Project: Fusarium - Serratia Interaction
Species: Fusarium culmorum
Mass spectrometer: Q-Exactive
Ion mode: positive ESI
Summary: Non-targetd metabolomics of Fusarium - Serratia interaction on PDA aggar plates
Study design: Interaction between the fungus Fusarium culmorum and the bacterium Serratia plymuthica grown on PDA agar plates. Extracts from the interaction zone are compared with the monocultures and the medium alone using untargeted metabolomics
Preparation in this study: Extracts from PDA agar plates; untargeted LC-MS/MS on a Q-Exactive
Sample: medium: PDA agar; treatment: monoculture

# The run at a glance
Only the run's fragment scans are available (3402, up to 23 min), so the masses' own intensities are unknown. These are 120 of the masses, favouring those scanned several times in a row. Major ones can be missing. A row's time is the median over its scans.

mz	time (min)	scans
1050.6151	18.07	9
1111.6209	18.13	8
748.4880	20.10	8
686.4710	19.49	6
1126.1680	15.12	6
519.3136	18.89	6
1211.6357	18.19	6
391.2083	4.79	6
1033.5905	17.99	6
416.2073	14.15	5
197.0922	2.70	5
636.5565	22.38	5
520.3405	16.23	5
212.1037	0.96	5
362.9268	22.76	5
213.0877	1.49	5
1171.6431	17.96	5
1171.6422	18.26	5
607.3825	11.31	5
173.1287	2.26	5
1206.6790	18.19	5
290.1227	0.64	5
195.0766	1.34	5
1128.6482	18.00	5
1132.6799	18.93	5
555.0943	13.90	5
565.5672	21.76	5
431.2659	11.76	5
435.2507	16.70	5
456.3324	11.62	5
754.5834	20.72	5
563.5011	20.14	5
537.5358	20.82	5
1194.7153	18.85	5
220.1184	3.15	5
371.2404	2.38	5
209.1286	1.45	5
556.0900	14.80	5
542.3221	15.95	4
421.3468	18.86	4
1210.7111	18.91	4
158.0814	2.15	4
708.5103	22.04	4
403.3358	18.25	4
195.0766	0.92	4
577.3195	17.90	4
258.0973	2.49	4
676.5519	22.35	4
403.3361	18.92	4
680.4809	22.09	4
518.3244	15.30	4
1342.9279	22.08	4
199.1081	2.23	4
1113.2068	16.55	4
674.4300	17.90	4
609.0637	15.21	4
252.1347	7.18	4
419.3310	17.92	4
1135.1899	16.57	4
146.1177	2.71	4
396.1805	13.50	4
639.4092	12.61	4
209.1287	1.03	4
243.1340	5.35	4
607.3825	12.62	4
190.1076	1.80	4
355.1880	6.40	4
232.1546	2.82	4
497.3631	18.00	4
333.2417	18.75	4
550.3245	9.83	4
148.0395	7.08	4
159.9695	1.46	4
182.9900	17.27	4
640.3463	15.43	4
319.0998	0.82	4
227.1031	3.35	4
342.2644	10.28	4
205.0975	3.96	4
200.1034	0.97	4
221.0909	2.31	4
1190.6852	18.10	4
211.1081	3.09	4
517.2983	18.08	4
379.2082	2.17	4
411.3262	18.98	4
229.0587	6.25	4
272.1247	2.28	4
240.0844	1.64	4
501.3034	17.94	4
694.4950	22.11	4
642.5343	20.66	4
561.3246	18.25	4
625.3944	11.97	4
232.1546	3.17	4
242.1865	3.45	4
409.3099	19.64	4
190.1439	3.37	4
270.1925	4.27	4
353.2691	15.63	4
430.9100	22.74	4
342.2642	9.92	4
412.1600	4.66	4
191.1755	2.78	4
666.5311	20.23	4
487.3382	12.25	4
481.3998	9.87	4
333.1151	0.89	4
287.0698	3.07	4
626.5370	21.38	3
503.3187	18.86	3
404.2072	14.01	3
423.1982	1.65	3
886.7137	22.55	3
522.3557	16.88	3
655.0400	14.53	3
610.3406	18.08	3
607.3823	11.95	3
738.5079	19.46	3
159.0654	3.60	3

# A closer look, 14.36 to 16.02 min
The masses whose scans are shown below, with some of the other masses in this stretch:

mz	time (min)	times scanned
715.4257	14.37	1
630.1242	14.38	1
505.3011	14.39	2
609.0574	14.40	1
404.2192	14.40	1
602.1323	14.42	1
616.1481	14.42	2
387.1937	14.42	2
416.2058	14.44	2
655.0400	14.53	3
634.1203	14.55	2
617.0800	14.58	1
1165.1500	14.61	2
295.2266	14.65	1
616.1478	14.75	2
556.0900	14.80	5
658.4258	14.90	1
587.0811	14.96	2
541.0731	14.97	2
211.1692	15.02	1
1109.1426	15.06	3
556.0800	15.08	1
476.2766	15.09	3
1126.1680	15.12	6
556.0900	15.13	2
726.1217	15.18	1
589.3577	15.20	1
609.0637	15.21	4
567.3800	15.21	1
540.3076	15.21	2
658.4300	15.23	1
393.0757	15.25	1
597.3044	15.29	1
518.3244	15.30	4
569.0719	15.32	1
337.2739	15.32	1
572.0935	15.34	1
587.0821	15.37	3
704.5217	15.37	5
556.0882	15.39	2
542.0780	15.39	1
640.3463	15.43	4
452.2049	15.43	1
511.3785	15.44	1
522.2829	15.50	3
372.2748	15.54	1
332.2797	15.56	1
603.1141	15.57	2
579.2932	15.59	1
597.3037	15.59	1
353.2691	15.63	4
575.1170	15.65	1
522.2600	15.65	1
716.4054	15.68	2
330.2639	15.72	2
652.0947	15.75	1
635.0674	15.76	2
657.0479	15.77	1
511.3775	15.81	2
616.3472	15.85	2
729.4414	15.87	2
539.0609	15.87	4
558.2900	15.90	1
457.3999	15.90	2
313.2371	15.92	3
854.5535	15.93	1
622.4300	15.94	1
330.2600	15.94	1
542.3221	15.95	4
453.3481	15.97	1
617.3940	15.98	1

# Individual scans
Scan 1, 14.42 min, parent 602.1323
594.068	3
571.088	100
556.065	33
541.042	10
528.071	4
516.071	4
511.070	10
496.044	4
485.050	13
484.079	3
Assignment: Mass differences fit CH5N to 571.088. Formula candidates: C31H24NO12+ 0.14.

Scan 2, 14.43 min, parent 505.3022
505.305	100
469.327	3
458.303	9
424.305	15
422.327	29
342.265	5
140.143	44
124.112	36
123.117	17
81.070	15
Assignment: By mass alone: 140.143 C9H18N+, 124.112 C8H14N+, 123.117 C9H15+, 81.070 C6H9+.

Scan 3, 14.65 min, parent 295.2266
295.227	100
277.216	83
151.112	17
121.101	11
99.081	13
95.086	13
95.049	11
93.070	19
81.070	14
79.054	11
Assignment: Ion C18H31O3+, likely [M+H]+ of C18H30O3; structure open.
Peak formulas, by exact mass: 79.054 C6H7+; 81.070 C6H9+; 93.070 C7H9+; 95.049 C6H7O+; 95.086 C7H11+; 99.081 C6H11O+; 121.101 C9H13+; 151.112 C10H15O+; 277.216 C18H29O2+ loss of H2O; 295.227 precursor

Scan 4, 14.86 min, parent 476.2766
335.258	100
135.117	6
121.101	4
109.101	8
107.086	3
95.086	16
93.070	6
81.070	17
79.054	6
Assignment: LPE 18:3, C23H42NO7P, [M+H]+; lysophosphatidylethanolamine by its class-specific fragments.
Peak formulas, by exact mass: 79.054 C6H7+; 81.070 C6H9+; 93.070 C7H9+; 95.086 C7H11+; 109.101 C8H13+; 121.101 C9H13+; 135.117 C10H15+; 335.258 C21H35O3+

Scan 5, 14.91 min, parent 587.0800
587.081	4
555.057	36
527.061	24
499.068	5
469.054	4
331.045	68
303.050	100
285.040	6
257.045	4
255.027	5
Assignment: Ion C30H19O13+, likely [M+H]+ of C30H18O13; structure open.
Peak formulas, by exact mass: 257.045 C14H9O5+; 285.040 C15H9O6+; 303.050 C15H11O7+; 331.045 C16H11O8+; 499.068 C27H15O10+ loss of C3H4O3; 527.061 C28H15O11+ loss of C2H4O2; 555.057 C29H15O12+ loss of CH4O; 587.081 precursor

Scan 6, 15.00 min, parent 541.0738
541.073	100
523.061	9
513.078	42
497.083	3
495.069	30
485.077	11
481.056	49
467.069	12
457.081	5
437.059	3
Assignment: Mass differences fit H2O to 523.061, CO to 513.078, CH2O2 to 495.069. Formula candidates: C27H23BrN2NaO4+ 0.10.

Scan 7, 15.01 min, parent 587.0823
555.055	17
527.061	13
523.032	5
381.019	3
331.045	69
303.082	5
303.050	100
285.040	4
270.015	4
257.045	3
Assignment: Ion C30H19O13+, likely [M+H]+ of C30H18O13; structure open.
Peak formulas, by exact mass: 303.050 C15H11O7+; 331.045 C16H11O8+; 527.061 C28H15O11+ loss of C2H4O2; 555.055 C29H15O12+ loss of CH4O

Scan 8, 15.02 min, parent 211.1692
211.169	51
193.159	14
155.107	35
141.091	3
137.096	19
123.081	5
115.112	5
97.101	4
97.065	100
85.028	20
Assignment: Composition C13H23O2+; not identified further.
Peak formulas, by exact mass: 85.028 C4H5O2+; 97.065 C6H9O+; 115.112 C7H15O+ loss of C6H8O; 123.081 C8H11O+ loss of C5H12O; 137.096 C9H13O+ loss of C4H10O; 155.107 C9H15O2+ loss of C4H8; 193.159 C13H21O+ loss of H2O; 211.169 precursor

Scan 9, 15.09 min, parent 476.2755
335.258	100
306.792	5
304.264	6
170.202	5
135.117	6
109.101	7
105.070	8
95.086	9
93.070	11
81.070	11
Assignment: [M+H]+ of LPE 18:3, C23H42NO7P (rule-based lipid annotation).
Peak formulas, by exact mass: 81.070 C6H9+; 93.070 C7H9+; 95.086 C7H11+; 105.070 C8H9+; 109.101 C8H13+; 135.117 C10H15+; 304.264 C20H34NO+; 335.258 C21H35O3+

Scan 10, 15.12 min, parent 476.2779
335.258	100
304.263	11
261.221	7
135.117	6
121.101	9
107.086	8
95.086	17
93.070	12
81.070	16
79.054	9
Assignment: Lipid: LPE 18:3 (C23H42NO7P, [M+H]+).
Peak formulas, by exact mass: 79.054 C6H7+; 81.070 C6H9+; 93.070 C7H9+; 95.086 C7H11+; 107.086 C8H11+; 121.101 C9H13+; 135.117 C10H15+; 261.221 C18H29O+; 304.263 C20H34NO+; 335.258 C21H35O3+

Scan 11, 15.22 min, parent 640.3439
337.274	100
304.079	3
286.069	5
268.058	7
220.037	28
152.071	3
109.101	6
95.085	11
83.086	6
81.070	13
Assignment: Composition C29H55NO12P+; not identified further. Class: Glycerophospholipids.
Peak formulas, by exact mass: 81.070 C6H9+; 83.086 C6H11+; 95.085 C7H11+; 109.101 C8H13+; 220.037 C7H11NO5P+; 268.058 C8H15NO7P+; 286.069 C8H17NO8P+; 337.274 C21H37O3+

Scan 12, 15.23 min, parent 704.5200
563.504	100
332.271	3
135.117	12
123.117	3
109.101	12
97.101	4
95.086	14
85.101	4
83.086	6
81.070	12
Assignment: Lipid: PE 33:1 (C38H74NO8P, [M+H]+).
Peak formulas, by exact mass: 81.070 C6H9+; 83.086 C6H11+; 95.086 C7H11+; 109.101 C8H13+; 135.117 C10H15+; 563.504 C36H67O4+

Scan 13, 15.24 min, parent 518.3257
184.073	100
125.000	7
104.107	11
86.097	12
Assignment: Lipid: LPC 18:3 (C26H48NO7P, [M+H]+).
Peak formulas, by exact mass: 86.097 C5H12N+; 104.107 C5H14NO+; 125.000 C2H6O4P+; 184.073 C5H15NO4P+

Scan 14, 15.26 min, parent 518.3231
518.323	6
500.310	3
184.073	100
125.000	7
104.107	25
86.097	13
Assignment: LPC 18:3, C26H48NO7P, [M+H]+; lysophosphatidylcholine by its class-specific fragments.
Peak formulas, by exact mass: 86.097 C5H12N+; 104.107 C5H14NO+; 125.000 C2H6O4P+; 184.073 C5H15NO4P+; 518.323 precursor

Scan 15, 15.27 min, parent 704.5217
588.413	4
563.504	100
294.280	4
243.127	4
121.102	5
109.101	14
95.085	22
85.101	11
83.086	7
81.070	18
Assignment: phosphatidylethanolamine; PE 33:1; C38H74NO8P; [M+H]+.
Peak formulas, by exact mass: 81.070 C6H9+; 83.086 C6H11+; 85.101 C6H13+; 95.085 C7H11+; 109.101 C8H13+; 121.102 C9H13+; 294.280 C19H36NO+; 563.504 C36H67O4+

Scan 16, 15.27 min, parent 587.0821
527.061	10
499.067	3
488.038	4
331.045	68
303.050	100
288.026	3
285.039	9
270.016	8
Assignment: Ion C30H19O13+, likely [M+H]+ of C30H18O13; structure open.
Peak formulas, by exact mass: 285.039 C15H9O6+; 303.050 C15H11O7+; 331.045 C16H11O8+; 527.061 C28H15O11+ loss of C2H4O2

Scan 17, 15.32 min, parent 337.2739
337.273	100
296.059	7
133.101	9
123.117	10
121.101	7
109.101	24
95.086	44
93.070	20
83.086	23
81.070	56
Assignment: Composition C21H37O3+; not identified further.
Peak formulas, by exact mass: 81.070 C6H9+; 83.086 C6H11+; 93.070 C7H9+; 95.086 C7H11+; 109.101 C8H13+; 121.101 C9H13+; 123.117 C9H15+; 133.101 C10H13+; 337.273 precursor

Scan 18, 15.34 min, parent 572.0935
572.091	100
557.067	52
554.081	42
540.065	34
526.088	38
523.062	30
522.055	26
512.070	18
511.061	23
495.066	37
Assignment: Mass differences fit H2O to 554.081, CH2O2 to 526.088.

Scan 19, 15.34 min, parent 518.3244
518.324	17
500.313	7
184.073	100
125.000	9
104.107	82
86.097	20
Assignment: Level 3: LPC 18:3 | C26H48NO7P | [M+H]+.
Peak formulas, by exact mass: 86.097 C5H12N+; 104.107 C5H14NO+; 125.000 C2H6O4P+; 184.073 C5H15NO4P+; 500.313 C26H47NO6P+ loss of H2O; 518.324 precursor

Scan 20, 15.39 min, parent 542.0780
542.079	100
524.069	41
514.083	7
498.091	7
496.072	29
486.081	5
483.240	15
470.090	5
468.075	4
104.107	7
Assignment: Mass differences fit H2O to 524.069, CO to 514.083, CH2O2 to 496.072. By mass alone: 104.107 C5H14NO+.

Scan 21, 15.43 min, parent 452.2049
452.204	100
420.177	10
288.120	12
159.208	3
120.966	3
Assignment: Best ion formula, uncertain: C24H31NNaO6+.
Peak formulas, by exact mass: 288.120 C14H19NNaO4+; 420.177 C23H27NNaO5+ loss of CH4O; 452.204 precursor

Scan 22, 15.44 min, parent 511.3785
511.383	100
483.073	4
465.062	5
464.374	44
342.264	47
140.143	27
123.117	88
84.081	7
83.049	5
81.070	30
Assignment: By mass alone: 140.143 C9H18N+, 123.117 C9H15+, 84.081 C5H10N+, 81.070 C6H9+.

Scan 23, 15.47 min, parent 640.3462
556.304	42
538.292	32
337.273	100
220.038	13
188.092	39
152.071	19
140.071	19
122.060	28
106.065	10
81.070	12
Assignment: Ion C29H55NO12P+, likely [M+H]+ of C29H54NO12P; structure open.
Peak formulas, by exact mass: 81.070 C6H9+; 106.065 C7H8N+; 122.060 C7H8NO+; 140.071 C7H10NO2+; 152.071 C8H10NO2+; 188.092 C8H14NO4+; 220.038 C7H11NO5P+; 337.273 C21H37O3+; 538.292 C28H45NO7P+; 556.304 C28H47NO8P+
Structure candidates for C29H54NO12P [M+H]+, most likely first: 0.39 CCCCCC=CCC=CCCCCCCCC(=O)OCC(O)COP(=O)(O)OCCNCC1(O)OCC(O)C(O)C1O; 0.27 CCCCCC=CCC=CCCCCCCCC(=O)OC(CO)COP(=O)(O)OCCNCC1(O)OCC(O)C(O)C1O; 0.06 Hexosyl LPE 18:2, CCCCCC=CCC=CCCCCCCCC(=O)OC(CO)COP(=O)(O)OCCNC1OC(CO)C(O)C(O)C1O; 0.28 other

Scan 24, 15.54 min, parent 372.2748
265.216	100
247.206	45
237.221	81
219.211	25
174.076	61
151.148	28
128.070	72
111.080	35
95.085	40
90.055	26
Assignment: Ion C20H38NO5+, likely [M+H]+ of C20H37NO5; structure open.
Peak formulas, by exact mass: 90.055 C3H8NO2+; 95.085 C7H11+; 111.080 C7H11O+; 128.070 C6H10NO2+; 151.148 C11H19+; 174.076 C7H12NO4+; 219.211 C16H27+; 237.221 C16H29O+; 247.206 C17H27O+; 265.216 C17H29O2+

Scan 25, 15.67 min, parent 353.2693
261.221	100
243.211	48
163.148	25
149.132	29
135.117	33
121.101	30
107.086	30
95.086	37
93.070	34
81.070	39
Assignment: Tentatively the lipid MG 18:3 (C21H36O4, [M+H]+).
Peak formulas, by exact mass: 81.070 C6H9+; 93.070 C7H9+; 95.086 C7H11+; 107.086 C8H11+; 121.101 C9H13+; 135.117 C10H15+; 149.132 C11H17+; 163.148 C12H19+; 243.211 C18H27+; 261.221 C18H29O+ loss of C3H8O3

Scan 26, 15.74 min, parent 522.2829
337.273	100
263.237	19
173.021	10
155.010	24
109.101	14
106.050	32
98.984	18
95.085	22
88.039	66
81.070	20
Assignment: Tentatively the lipid LPS 18:2 (C24H44NO9P, [M+H]+).
Peak formulas, by exact mass: 81.070 C6H9+; 88.039 C3H6NO2+; 95.085 C7H11+; 98.984 H4O4P+; 106.050 C3H8NO3+; 109.101 C8H13+; 155.010 C3H8O5P+; 173.021 C3H10O6P+; 263.237 C18H31O+; 337.273 C21H37O3+

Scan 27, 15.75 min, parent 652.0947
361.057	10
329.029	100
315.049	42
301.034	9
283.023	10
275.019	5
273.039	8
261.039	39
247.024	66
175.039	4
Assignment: Formula candidates: C30H22NO16+ 0.55. Top candidate: [M+NH4]+ of C30H18O16. Under C30H22NO16+: fragment formulas: 361.057 C17H13O9+, 329.029 C16H9O8+, 315.049 C16H11O7+, 301.034 C15H9O7+, 275.019 C13H7O7+, 273.039 C14H9O6+, 261.039 C13H9O6+, 247.024 C12H7O6+.

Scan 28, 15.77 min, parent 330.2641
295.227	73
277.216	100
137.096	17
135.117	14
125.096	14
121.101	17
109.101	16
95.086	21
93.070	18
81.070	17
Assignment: Ion C18H36NO4+, likely [M+NH4]+ of C18H32O4; structure open. This scan alone may not settle the call.
Peak formulas, by exact mass: 81.070 C6H9+; 93.070 C7H9+; 95.086 C7H11+; 109.101 C8H13+; 121.101 C9H13+; 125.096 C8H13O+; 135.117 C10H15+; 137.096 C9H13O+; 277.216 C18H29O2+ loss of 2 H2O + NH3; 295.227 C18H31O3+ loss of H2O + NH3

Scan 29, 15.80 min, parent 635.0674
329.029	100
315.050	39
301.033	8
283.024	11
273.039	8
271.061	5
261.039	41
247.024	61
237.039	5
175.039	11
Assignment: Best ion formula, uncertain: C30H19O16+.
Peak formulas, by exact mass: 175.039 C10H7O3+; 237.039 C11H9O6+; 247.024 C12H7O6+; 261.039 C13H9O6+; 271.061 C15H11O5+; 273.039 C14H9O6+; 301.033 C15H9O7+; 315.050 C16H11O7+; 329.029 C16H9O8+

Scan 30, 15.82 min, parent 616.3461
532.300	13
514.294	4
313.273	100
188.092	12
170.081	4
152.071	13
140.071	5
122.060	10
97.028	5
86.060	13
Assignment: Ion C27H55NO12P+, likely [M+H]+ of C27H54NO12P; structure open. Class: Glycerophospholipids.
Peak formulas, by exact mass: 86.060 C4H8NO+; 97.028 C5H5O2+; 122.060 C7H8NO+; 140.071 C7H10NO2+; 152.071 C8H10NO2+; 170.081 C8H12NO3+; 188.092 C8H14NO4+; 313.273 C19H37O3+

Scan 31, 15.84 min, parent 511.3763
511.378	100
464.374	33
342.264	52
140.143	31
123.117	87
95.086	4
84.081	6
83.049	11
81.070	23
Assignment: By mass alone: 140.143 C9H18N+, 123.117 C9H15+, 84.081 C5H10N+, 83.049 C5H7O+, 81.070 C6H9+. Formula candidates: C28H51N2O6+ 0.19.

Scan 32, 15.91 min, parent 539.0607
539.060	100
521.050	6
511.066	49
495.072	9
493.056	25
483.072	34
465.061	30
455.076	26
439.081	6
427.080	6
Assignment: Mass differences fit CO to 511.066, CO2 to 495.072, CH2O2 to 493.056, C2H2O3 to 465.061. Formula candidates: C29H20BrN2O4+ 0.14; C27H16NaO11+ 0.08.

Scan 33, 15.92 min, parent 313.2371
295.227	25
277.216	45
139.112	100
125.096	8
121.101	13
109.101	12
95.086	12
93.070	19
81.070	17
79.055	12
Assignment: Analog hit: FA 18:2;O3 | [M+H-H2O]+ | delta +2.0157 | +H2. That gives C18H33O4+. The scaffold is a hypothesis.
Peak formulas, by exact mass: 79.055 C6H7+; 81.070 C6H9+; 93.070 C7H9+; 95.086 C7H11+; 109.101 C8H13+; 121.101 C9H13+; 125.096 C8H13O+; 139.112 C9H15O+; 277.216 C18H29O2+ loss of 2 H2O; 295.227 C18H31O3+ loss of H2O

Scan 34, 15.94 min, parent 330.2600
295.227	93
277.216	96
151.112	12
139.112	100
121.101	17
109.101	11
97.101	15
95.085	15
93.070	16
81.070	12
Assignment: By mass alone: 121.101 C9H13+, 109.101 C8H13+, 97.101 C7H13+, 95.085 C7H11+, 93.070 C7H9+, 81.070 C6H9+.

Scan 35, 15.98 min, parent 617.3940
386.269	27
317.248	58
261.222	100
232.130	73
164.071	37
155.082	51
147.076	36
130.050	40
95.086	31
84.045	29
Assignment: Ion C33H53N4O7+, likely [M+H]+ of C33H52N4O7; structure open.
Peak formulas, by exact mass: 84.045 C4H6NO+; 95.086 C7H11+; 130.050 C5H8NO3+; 147.076 C5H11N2O3+; 155.082 C7H11N2O2+; 164.071 C9H10NO2+; 232.130 C9H18N3O4+; 261.222 C18H29O+; 317.248 C21H33O2+; 386.269 C24H36NO3+

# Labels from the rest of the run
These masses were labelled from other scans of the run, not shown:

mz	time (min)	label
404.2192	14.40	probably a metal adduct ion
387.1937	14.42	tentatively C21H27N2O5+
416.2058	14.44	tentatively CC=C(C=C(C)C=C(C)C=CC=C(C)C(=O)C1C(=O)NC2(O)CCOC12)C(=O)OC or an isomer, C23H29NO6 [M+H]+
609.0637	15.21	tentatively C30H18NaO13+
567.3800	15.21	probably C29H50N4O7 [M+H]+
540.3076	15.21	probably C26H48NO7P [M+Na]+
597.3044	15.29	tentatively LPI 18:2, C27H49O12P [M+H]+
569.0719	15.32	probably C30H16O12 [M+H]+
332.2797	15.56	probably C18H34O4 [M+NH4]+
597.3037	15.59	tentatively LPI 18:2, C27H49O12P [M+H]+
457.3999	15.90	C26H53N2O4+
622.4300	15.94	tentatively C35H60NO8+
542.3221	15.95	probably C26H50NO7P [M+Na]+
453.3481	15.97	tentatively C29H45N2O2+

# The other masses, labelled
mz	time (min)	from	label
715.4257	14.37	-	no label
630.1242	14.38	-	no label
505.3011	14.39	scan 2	no label
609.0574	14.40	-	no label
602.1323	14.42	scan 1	no label
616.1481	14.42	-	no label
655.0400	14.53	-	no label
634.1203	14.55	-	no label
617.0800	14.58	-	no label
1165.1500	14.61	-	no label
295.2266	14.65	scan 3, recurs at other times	probably C18H30O3 [M+H]+ (perhaps background, or a peak's tail)
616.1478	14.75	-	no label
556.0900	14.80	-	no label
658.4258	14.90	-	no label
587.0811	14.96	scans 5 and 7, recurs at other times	probably C30H18O13 [M+H]+ (perhaps background, or a peak's tail)
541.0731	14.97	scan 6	no label
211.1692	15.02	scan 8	C13H23O2+
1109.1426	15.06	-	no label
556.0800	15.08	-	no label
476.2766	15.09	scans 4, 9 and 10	LPE 18:3, C23H42NO7P [M+H]+
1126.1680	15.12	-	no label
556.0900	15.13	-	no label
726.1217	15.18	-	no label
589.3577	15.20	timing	probably [M+Na]+ of the molecule that gives 567.3800 (C29H50N4O7)
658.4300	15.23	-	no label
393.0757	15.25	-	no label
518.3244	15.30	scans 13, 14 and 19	LPC 18:3, C26H48NO7P [M+H]+
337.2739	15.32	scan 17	C21H37O3+
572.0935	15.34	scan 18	no label
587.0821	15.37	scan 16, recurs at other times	probably C30H18O13 [M+H]+ (perhaps background, or a peak's tail)
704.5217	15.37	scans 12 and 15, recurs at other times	PE 33:1, C38H74NO8P [M+H]+ (perhaps background, or a peak's tail)
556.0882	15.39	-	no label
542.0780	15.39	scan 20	no label
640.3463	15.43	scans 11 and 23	probably C29H54NO12P [M+H]+
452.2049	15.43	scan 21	tentatively C24H31NNaO6+
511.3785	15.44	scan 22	no label
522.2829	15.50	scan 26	tentatively LPS 18:2, C24H44NO9P [M+H]+
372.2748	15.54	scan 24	probably C20H37NO5 [M+H]+
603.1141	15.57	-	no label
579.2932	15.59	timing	probably [M+H-H2O]+ of the molecule that gives 597.3037 (tentatively LPI 18:2)
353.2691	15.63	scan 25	tentatively MG 18:3, C21H36O4 [M+H]+
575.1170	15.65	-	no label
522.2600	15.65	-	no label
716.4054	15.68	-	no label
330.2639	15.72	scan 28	probably C18H32O4 [M+NH4]+
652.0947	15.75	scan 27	no label
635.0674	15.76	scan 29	tentatively C30H19O16+
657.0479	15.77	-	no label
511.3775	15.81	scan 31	no label
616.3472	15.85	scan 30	probably C27H54NO12P [M+H]+
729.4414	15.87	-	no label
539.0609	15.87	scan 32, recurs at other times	no label (perhaps background, or a peak's tail)
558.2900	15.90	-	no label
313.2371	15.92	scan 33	C18H33O4+
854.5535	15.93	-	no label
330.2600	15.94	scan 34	no label
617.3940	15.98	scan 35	probably C33H52N4O7 [M+H]+

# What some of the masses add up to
- At 15.21 min, 2 masses probably come from one molecule, C29H50N4O7: 567.3800 [M+H]+ and 589.3577 [M+Na]+.
- At 15.59 min, 2 masses probably come from one molecule, tentatively LPI 18:2 (C27H49O12P): 597.3037 [M+H]+ and 579.2932 [M+H-H2O]+.